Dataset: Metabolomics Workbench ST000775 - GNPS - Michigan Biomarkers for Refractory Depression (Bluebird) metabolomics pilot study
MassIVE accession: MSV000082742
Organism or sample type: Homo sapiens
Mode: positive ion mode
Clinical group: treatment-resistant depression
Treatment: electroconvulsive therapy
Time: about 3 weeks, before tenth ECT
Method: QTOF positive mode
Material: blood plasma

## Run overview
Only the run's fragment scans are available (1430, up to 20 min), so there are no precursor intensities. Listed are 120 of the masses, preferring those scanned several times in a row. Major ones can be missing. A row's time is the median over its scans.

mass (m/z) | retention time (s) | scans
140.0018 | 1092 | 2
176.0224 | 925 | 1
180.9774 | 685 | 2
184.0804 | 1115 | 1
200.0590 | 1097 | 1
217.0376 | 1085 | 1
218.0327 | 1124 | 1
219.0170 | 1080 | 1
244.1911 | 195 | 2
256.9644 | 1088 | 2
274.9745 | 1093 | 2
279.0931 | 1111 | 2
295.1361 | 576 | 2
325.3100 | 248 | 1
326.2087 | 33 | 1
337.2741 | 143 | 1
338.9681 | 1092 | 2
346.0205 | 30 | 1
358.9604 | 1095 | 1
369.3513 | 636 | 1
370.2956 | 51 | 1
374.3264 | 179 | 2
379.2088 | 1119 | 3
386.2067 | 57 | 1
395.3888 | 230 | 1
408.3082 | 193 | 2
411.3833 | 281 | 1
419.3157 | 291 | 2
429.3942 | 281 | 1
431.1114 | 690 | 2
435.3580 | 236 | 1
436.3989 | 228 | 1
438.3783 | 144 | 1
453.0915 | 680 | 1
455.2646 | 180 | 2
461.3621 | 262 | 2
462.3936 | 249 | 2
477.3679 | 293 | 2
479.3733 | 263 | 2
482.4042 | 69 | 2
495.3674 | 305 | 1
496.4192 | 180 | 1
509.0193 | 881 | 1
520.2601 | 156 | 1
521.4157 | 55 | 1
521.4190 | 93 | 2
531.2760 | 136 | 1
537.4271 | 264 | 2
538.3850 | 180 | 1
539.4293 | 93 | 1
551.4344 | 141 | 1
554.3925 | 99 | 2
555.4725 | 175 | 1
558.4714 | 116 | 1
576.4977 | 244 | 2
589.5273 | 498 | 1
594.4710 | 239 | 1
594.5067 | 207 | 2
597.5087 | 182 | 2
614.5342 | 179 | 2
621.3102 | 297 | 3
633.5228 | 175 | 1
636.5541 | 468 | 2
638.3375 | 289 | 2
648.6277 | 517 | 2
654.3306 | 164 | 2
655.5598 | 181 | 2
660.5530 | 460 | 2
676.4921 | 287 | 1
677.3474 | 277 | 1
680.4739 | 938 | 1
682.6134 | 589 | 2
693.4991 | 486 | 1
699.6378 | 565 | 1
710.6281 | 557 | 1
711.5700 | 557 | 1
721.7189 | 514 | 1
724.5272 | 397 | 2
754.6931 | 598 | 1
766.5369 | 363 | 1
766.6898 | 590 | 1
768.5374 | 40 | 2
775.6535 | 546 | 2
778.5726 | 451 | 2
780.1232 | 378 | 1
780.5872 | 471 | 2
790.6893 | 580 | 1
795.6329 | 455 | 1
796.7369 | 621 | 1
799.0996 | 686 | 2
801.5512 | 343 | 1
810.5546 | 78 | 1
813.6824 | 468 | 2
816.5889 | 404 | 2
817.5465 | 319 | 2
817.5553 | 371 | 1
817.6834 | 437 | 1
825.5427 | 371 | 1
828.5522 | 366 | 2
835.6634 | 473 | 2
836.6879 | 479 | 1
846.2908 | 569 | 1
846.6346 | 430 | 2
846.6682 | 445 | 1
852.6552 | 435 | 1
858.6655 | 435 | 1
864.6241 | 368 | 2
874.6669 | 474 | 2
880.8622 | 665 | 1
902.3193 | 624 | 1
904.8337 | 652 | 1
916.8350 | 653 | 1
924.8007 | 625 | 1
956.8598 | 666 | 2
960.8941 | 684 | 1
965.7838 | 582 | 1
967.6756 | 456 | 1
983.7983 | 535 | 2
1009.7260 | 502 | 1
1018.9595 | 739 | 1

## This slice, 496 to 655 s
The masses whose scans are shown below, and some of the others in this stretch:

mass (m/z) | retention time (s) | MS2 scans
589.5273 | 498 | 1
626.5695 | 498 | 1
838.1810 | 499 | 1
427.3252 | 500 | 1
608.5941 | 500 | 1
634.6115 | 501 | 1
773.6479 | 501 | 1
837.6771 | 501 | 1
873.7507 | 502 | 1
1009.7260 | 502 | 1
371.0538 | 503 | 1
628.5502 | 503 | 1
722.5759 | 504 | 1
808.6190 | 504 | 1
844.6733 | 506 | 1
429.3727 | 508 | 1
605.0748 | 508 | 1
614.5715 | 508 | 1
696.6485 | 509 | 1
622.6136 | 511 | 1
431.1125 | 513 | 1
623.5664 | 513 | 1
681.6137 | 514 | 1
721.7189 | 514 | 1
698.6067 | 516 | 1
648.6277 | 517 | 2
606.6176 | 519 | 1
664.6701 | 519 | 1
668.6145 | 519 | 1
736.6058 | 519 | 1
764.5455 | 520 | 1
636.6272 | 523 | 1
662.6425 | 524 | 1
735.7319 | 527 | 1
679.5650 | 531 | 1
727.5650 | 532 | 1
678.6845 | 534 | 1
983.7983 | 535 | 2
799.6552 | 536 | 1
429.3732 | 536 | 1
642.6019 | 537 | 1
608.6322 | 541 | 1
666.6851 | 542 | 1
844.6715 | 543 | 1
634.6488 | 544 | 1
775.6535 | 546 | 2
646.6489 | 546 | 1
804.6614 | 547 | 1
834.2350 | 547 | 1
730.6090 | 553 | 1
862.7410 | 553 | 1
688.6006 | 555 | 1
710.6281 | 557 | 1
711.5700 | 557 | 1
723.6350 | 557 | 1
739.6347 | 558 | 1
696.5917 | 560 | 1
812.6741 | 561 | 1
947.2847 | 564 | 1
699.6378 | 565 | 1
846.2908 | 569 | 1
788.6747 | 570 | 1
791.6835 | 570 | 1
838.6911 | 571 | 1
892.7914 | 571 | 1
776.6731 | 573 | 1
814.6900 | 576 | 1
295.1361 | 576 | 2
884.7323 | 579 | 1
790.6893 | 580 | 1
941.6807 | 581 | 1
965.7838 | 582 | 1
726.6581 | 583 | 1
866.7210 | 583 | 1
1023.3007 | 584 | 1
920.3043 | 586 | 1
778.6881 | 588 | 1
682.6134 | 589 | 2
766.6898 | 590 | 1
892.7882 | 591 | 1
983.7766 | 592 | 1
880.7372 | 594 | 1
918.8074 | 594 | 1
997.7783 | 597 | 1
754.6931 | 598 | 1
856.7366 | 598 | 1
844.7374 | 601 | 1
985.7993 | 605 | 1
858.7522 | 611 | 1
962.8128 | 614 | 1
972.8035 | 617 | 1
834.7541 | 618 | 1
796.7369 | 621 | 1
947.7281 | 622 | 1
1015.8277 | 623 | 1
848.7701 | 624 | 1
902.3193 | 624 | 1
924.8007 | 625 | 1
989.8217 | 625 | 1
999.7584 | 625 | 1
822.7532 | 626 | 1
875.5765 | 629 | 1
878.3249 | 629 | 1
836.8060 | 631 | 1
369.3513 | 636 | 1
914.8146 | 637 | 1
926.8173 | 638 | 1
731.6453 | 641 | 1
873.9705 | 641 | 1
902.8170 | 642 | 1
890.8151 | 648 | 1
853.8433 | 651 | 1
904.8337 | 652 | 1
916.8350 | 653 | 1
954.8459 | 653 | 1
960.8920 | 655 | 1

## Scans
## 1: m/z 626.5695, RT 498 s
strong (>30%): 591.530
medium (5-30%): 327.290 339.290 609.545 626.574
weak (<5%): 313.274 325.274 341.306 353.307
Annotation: Ion formula C38H76NO5+; adduct and structure open.

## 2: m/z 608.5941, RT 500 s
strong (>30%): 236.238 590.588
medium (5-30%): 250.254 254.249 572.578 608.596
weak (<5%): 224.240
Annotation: Tentatively the lipid Cer 39:1;O2 (C39H77NO3, [M+H]+).
Fragment ions:
  236.238 C16H30N+
  250.254 C17H32N+
  254.249 C16H32NO+
  572.578 C39H74NO+ (2 H2O lost)
  590.588 C39H76NO2+ (H2O lost)
  608.596 C39H78NO3+ (precursor)

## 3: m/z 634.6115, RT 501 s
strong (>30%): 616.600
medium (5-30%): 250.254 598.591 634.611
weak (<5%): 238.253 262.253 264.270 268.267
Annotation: Ion formula C41H80NO3+; adduct and structure open. This scan alone may not settle the call.

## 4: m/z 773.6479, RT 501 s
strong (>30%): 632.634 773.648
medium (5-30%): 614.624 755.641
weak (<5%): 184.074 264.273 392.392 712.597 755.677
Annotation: Losses from the precursor: H2O to 755.641, C2H8NO4P to 632.634. No formula scored well. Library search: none.

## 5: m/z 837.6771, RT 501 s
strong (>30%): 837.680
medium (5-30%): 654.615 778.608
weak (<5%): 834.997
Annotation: Likely the lipid SM 42:1;O2 (C47H95N2O6P, [M+Na]+).
Fragment ions:
  778.608 C44H86NNaO6P+ (C3H9N lost)
  837.680 C47H95N2NaO6P+ (precursor)

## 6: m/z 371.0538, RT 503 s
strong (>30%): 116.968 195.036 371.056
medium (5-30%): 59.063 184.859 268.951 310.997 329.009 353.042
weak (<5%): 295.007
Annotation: Likely metal adduct ion.

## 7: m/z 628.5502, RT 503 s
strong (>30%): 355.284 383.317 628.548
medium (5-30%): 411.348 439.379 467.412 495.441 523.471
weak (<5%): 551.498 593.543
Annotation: triacylglycerol; TG 34:0; C37H70O6; [M+NH4]+.
Fragment ions:
  355.284 C21H39O4+
  383.317 C23H43O4+
  411.348 C25H47O4+
  439.379 C27H51O4+
  467.412 C29H55O4+
  495.441 C31H59O4+
  523.471 C33H63O4+
  628.548 C37H74NO6+ (precursor)

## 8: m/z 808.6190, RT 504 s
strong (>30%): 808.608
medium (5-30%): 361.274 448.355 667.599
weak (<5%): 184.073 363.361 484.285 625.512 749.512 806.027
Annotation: Ion formula C47H87NO7P+; adduct and structure open. Class: Glycerophospholipids.
Fragment ions:
  184.073 C5H15NO4P+
  361.274 C23H37O3+
  363.361 C25H47O+
  448.355 C24H51NO4P+
  484.285 C25H43NO6P+
  625.512 C40H67NO4+•

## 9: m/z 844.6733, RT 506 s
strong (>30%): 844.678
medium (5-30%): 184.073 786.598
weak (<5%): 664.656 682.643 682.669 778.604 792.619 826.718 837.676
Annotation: Fragments are those of a phosphatidylcholine. Mass fits PC 40:1, C48H94NO8P, as [M+H]+. Only the total of carbons and double bonds is known.
Fragment ions:
  184.073 C5H15NO4P+
  786.598 C44H85NO8P+ (C4H10 lost)
  844.678 C48H95NO8P+ (precursor)

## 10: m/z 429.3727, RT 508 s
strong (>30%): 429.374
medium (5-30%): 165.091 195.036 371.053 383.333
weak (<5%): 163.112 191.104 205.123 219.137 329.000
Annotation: Ion C29H49O2+, likely [M+H]+ of C29H48O2; structure open.

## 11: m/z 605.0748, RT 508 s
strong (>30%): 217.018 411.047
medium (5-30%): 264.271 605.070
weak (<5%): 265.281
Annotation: Candidate ion formulas, none certain: C18H27N2O17P2+ 0.09. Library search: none.

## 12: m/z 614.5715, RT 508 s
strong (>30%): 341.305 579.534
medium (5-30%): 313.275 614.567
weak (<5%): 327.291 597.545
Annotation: diacylglycerol; DG 16:0_18:0; C37H72O5; [M+NH4]+.
Fragment ions:
  313.275 C19H37O3+
  341.305 C21H41O3+
  579.534 C37H71O4+ (H2O + NH3 lost)
  597.545 C37H73O5+ (NH3 lost)
  614.567 C37H76NO5+ (precursor)

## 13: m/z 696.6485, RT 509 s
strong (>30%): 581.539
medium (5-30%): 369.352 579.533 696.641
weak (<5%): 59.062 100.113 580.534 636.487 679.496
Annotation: Candidate ion formulas, none certain: C43H86NO5+ 0.72. The first would be C43H82O5 as [M+NH4]+. Assuming C43H86NO5+: fragments: 579.533 C37H71O4+, 369.352 C27H45+. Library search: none.

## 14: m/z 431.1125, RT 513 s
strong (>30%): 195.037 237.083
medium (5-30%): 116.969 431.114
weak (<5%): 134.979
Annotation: Candidate ion formulas, none certain: C21H18F3N4OS+ 0.27. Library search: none.

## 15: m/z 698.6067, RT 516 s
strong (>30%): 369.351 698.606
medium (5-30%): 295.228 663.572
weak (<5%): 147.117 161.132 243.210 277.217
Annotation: Ion C45H80NO4+, likely [M+NH4]+ of C45H76O4; structure open. Class: Steroids and steroid derivatives.
Fragment ions:
  295.228 C18H31O3+
  369.351 C27H45+
  663.572 C45H75O3+ (H2O + NH3 lost)
  698.606 C45H80NO4+ (precursor)

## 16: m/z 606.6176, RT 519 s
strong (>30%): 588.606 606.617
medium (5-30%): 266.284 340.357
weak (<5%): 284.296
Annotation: Ion formula C40H80NO2+; adduct and structure open. Class: Sphingolipids.
Fragment ions:
  266.284 C18H36N+
  284.296 C18H38NO+
  340.357 C22H46NO+
  588.606 C40H78NO+ (H2O lost)
  606.617 C40H80NO2+ (precursor)

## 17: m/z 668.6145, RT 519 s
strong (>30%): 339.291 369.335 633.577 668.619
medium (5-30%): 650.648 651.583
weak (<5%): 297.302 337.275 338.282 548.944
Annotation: The fragments point to diacylglycerol: DG 18:1_20:0, C41H78O5, [M+NH4]+. Double-bond positions are not determined.
Fragment ions:
  339.291 C21H39O3+
  668.619 C41H82NO5+ (precursor)

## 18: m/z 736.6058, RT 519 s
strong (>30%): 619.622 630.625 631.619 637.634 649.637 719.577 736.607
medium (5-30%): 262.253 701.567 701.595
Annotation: Best ion formula, uncertain: C42H83NNaO7+. This ion alone may not settle the call.

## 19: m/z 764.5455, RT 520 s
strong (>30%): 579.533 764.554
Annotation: Fragments are those of a phosphatidylserine. Mass fits PS 34:0, C40H78NO10P, as [M+H]+. Only the total of carbons and double bonds is known.
Fragment ions:
  579.533 C37H71O4+
  764.554 C40H79NO10P+ (precursor)

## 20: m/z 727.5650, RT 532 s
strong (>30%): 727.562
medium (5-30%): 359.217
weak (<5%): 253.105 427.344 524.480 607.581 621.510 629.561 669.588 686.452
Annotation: Best ion formula, uncertain: C47H76NaO4+. This ion alone may not settle the call.

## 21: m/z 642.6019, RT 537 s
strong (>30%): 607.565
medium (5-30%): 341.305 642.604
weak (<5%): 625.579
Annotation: diacylglycerol; DG 18:0_18:0; C39H76O5; [M+NH4]+. Branching and the place of the chain on the backbone are not determined.
Fragment ions:
  341.305 C21H41O3+
  607.565 C39H75O4+ (H2O + NH3 lost)
  642.604 C39H80NO5+ (precursor)

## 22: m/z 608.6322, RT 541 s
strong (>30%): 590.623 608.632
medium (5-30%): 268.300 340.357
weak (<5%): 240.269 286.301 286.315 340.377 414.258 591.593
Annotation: Ion C40H82NO2+, likely [M+H]+ of C40H81NO2; structure open.
Fragment ions:
  240.269 C16H34N+
  268.300 C18H38N+
  340.357 C22H46NO+
  590.623 C40H80NO+ (H2O lost)
  608.632 C40H82NO2+ (precursor)

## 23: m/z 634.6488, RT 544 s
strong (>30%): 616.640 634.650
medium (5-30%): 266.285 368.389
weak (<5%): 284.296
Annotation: Ion formula C42H84NO2+; adduct and structure open.
Fragment ions:
  266.285 C18H36N+
  284.296 C18H38NO+
  368.389 C24H50NO+
  616.640 C42H82NO+ (H2O lost)
  634.650 C42H84NO2+ (precursor)

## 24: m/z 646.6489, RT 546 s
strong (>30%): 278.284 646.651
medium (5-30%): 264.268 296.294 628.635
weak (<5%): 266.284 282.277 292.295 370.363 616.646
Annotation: Ion C43H84NO2+, likely [M+H-H2O]+ of C43H85NO3; structure open.
Fragment ions:
  264.268 C18H34N+
  266.284 C18H36N+
  278.284 C19H36N+
  296.294 C19H38NO+
  646.651 C43H84NO2+ (precursor)

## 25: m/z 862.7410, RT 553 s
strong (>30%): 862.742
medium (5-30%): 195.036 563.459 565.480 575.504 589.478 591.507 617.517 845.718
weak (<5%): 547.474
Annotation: Best ion formula, uncertain: C53H98NO7+. What was isolated is the M+2 isotope of that ion.

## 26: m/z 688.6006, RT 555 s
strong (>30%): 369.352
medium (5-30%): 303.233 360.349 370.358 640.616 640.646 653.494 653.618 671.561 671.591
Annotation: cholesteryl ester; CE 20:5; C47H74O2; [M+NH4]+. The chain is known only by its carbons and double bonds.
Fragment ions:
  303.233 C20H31O2+
  369.352 C27H45+

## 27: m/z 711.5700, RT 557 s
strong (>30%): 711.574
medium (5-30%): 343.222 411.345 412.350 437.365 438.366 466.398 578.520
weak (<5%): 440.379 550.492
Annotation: Best ion formula, uncertain: C47H76NaO3+. This ion alone may not settle the call.

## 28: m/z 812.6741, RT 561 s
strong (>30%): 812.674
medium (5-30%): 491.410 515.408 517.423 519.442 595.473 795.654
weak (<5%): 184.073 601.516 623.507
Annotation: [M+NH4]+ of TG 48:6, C51H86O6 (rule-based lipid annotation).
Fragment ions:
  491.410 C31H55O4+
  515.408 C33H55O4+
  519.442 C33H59O4+
  595.473 C39H63O4+
  623.507 C41H67O4+
  795.654 C51H87O6+ (NH3 lost)
  812.674 C51H90NO6+ (precursor)

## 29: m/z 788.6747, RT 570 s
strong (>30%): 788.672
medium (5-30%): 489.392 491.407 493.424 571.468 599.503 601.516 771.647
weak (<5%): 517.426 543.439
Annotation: [M+NH4]+ of TG 46:4, C49H86O6 (rule-based lipid annotation).
Fragment ions:
  489.392 C31H53O4+
  493.424 C31H57O4+
  517.426 C33H57O4+
  543.439 C35H59O4+
  599.503 C39H67O4+
  788.672 C49H90NO6+ (precursor)

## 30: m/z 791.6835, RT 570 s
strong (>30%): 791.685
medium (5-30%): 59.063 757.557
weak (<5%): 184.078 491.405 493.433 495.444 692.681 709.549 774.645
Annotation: Best ion formula, uncertain: C48H91N2O6+. This ion alone may not settle the call.

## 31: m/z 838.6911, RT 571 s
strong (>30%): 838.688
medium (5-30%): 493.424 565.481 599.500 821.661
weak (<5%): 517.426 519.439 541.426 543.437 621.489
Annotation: Ion formula C53H92NO6+; adduct and structure open.
Fragment ions:
  493.424 C31H57O4+
  517.426 C33H57O4+
  519.439 C33H59O4+
  541.426 C35H57O4+
  565.481 C35H65O5+
  621.489 C41H65O4+
  838.688 C53H92NO6+ (precursor)

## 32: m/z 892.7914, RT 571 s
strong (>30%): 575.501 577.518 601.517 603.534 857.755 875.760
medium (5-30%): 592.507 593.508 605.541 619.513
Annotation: Ion C55H106NO7+, likely [M+NH4]+ of C55H102O7; structure open.
Fragment ions:
  575.501 C37H67O4+
  577.518 C37H69O4+
  592.507 C37H68O5+•
  603.534 C39H71O4+

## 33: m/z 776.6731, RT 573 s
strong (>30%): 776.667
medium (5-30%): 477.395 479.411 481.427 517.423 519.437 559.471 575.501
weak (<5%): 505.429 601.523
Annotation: The ion is best explained as C48H90NO6+.
Fragment ions:
  477.395 C30H53O4+
  479.411 C30H55O4+
  481.427 C30H57O4+
  505.429 C32H57O4+
  517.423 C33H57O4+
  559.471 C36H63O4+
  575.501 C37H67O4+
  601.523 C39H69O4+

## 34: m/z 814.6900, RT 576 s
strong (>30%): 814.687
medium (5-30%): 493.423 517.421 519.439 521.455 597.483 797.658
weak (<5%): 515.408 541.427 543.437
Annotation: Level 4: C51H92NO6+.
Fragment ions:
  515.408 C33H55O4+
  519.439 C33H59O4+
  521.455 C33H61O4+
  541.427 C35H57O4+
  814.687 C51H92NO6+ (precursor)

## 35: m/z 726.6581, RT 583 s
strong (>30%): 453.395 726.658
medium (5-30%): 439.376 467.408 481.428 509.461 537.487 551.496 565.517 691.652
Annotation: Ion formula C44H88NO6+; adduct and structure open.
Fragment ions:
  453.395 C28H53O4+
  467.408 C29H55O4+
  481.428 C30H57O4+
  509.461 C32H61O4+
  537.487 C34H65O4+
  726.658 C44H88NO6+ (precursor)

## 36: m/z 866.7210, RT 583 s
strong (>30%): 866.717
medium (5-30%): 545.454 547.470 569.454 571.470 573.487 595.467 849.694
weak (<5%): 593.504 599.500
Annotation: The ion is best explained as C55H96NO6+.
Fragment ions:
  571.470 C37H63O4+
  573.487 C37H65O4+
  593.504 C36H67NO5+•
  849.694 C55H93O6+ (NH3 lost)
  866.717 C55H96NO6+ (precursor)

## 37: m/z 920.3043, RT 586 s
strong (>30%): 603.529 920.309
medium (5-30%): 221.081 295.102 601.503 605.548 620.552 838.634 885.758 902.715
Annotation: Likely siloxane background ion. This scan alone may not settle the call.

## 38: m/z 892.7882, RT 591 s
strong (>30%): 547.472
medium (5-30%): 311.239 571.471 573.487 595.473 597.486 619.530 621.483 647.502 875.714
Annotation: Best ion formula, uncertain: C55H106NO7+.

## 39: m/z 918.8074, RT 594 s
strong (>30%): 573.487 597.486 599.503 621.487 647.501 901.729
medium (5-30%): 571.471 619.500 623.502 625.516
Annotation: Best ion formula, uncertain: C57H108NO7+.

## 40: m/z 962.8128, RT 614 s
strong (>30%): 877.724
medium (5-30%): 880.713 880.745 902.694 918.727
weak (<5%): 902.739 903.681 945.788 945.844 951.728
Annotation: Best ion formula, uncertain: C62H108NO6+.
Fragment ions:
  877.724 C56H95NO6+•
  880.745 C56H98NO6+ (C6H10 lost)

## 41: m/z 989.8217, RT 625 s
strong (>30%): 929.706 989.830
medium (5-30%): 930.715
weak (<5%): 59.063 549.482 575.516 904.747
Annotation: Best ion formula, uncertain: C63H109N2O6+. This ion alone may not settle the call. Some main peaks are unassigned, so the spectrum may be mixed.

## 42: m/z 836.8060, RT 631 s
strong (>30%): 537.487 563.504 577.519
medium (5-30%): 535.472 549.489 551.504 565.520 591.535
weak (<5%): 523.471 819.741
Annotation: Best ion formula, uncertain: C53H106NO5+. Some main peaks are unassigned, so the spectrum may be mixed.

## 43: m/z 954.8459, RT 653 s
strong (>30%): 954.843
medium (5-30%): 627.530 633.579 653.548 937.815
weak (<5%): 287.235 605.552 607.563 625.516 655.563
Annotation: Best ion formula, uncertain: C59H113NNaO6+. This ion alone may not settle the call.
Fragment ions:
  287.235 C18H32NaO+
  607.563 C37H76NaO4+
  625.516 C39H70NaO4+
  627.530 C39H72NaO4+
  633.579 C39H78NaO4+
  653.548 C41H74NaO4+
  655.563 C41H76NaO4+
  954.843 C59H113NNaO6+ (precursor)

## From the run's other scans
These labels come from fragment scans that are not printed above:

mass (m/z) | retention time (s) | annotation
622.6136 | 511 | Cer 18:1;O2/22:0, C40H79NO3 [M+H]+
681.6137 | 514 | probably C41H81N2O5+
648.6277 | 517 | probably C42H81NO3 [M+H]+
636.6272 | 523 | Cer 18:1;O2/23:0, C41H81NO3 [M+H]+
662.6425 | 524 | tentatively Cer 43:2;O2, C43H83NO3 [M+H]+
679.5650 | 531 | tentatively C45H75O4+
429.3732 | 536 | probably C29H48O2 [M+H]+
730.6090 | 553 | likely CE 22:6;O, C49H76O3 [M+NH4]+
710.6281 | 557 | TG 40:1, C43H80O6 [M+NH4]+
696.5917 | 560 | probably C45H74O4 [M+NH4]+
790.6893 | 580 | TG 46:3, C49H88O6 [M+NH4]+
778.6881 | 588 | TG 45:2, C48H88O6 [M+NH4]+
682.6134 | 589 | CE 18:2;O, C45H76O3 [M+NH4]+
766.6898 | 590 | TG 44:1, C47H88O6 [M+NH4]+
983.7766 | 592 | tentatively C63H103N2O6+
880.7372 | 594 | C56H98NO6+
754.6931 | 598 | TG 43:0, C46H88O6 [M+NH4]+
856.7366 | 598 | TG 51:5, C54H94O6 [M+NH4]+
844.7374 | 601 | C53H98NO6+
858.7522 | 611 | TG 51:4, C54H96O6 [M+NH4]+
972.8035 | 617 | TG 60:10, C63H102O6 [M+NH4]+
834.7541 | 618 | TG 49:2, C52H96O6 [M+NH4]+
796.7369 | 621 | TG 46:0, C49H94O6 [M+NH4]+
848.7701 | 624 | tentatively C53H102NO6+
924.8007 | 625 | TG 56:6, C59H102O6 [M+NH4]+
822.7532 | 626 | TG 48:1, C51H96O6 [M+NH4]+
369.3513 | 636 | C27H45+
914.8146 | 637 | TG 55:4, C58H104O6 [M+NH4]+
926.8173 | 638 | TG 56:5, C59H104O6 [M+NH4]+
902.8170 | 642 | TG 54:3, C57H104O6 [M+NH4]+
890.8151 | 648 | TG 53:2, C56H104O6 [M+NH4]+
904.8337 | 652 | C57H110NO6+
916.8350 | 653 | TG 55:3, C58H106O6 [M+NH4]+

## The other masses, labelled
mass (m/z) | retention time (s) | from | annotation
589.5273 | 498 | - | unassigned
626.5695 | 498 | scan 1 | probably C38H76NO5+
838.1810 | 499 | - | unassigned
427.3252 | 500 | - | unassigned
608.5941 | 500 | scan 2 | tentatively Cer 39:1;O2, C39H77NO3 [M+H]+
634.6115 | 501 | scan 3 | probably C41H80NO3+
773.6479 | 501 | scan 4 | unassigned
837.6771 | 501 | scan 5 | likely SM 42:1;O2, C47H95N2O6P [M+Na]+
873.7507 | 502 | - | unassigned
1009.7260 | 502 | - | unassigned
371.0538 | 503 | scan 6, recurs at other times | probably a metal adduct ion (perhaps background, or a peak's tail)
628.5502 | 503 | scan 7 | TG 34:0, C37H70O6 [M+NH4]+
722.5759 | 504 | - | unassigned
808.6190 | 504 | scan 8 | C47H87NO7P+
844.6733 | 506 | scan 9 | PC 40:1, C48H94NO8P [M+H]+
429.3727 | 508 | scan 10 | probably C29H48O2 [M+H]+
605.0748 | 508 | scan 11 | unassigned
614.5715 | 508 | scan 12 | DG 16:0_18:0, C37H72O5 [M+NH4]+
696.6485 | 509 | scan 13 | unassigned
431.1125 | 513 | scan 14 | unassigned
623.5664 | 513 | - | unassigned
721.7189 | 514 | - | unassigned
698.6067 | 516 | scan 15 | probably C45H76O4 [M+NH4]+
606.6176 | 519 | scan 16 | C40H80NO2+
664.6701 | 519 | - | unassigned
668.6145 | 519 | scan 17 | DG 18:1_20:0, C41H78O5 [M+NH4]+
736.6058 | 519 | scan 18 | tentatively C42H83NNaO7+
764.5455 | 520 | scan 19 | PS 34:0, C40H78NO10P [M+H]+
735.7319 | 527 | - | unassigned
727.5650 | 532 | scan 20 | tentatively C47H76NaO4+
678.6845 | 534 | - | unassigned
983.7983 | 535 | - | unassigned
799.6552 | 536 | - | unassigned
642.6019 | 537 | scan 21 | DG 18:0_18:0, C39H76O5 [M+NH4]+
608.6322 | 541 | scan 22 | probably C40H81NO2 [M+H]+
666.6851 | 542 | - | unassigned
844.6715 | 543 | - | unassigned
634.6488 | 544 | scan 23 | C42H84NO2+
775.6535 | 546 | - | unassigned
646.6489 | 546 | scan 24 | probably C43H85NO3 [M+H-H2O]+
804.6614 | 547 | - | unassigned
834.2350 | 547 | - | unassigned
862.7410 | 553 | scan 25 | perhaps an isotope peak of C53H98NO7+
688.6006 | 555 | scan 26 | CE 20:5, C47H74O2 [M+NH4]+
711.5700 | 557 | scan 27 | tentatively C47H76NaO3+
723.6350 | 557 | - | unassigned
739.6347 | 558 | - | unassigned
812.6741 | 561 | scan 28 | TG 48:6, C51H86O6 [M+NH4]+
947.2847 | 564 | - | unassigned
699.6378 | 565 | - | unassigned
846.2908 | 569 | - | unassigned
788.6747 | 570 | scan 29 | TG 46:4, C49H86O6 [M+NH4]+
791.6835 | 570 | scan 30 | tentatively C48H91N2O6+
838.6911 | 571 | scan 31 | C53H92NO6+
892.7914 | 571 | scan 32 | probably C55H102O7 [M+NH4]+
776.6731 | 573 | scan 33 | C48H90NO6+
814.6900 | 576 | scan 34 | C51H92NO6+
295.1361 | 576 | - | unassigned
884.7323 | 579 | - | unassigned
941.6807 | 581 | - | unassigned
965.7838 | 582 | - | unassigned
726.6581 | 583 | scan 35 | C44H88NO6+
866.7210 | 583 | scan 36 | C55H96NO6+
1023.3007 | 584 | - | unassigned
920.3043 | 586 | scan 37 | probably a siloxane background ion
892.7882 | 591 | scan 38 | tentatively C55H106NO7+
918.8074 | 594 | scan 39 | tentatively C57H108NO7+
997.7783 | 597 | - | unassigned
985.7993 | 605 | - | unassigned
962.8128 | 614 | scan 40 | tentatively C62H108NO6+
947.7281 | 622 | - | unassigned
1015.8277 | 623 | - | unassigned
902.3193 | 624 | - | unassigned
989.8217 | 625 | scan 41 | tentatively C63H109N2O6+ (the spectrum may be mixed)
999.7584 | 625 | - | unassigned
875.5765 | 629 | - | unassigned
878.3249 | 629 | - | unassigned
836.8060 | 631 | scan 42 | tentatively C53H106NO5+ (the spectrum may be mixed)
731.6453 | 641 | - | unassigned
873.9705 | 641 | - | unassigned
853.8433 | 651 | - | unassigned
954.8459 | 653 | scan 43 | tentatively C59H113NNaO6+
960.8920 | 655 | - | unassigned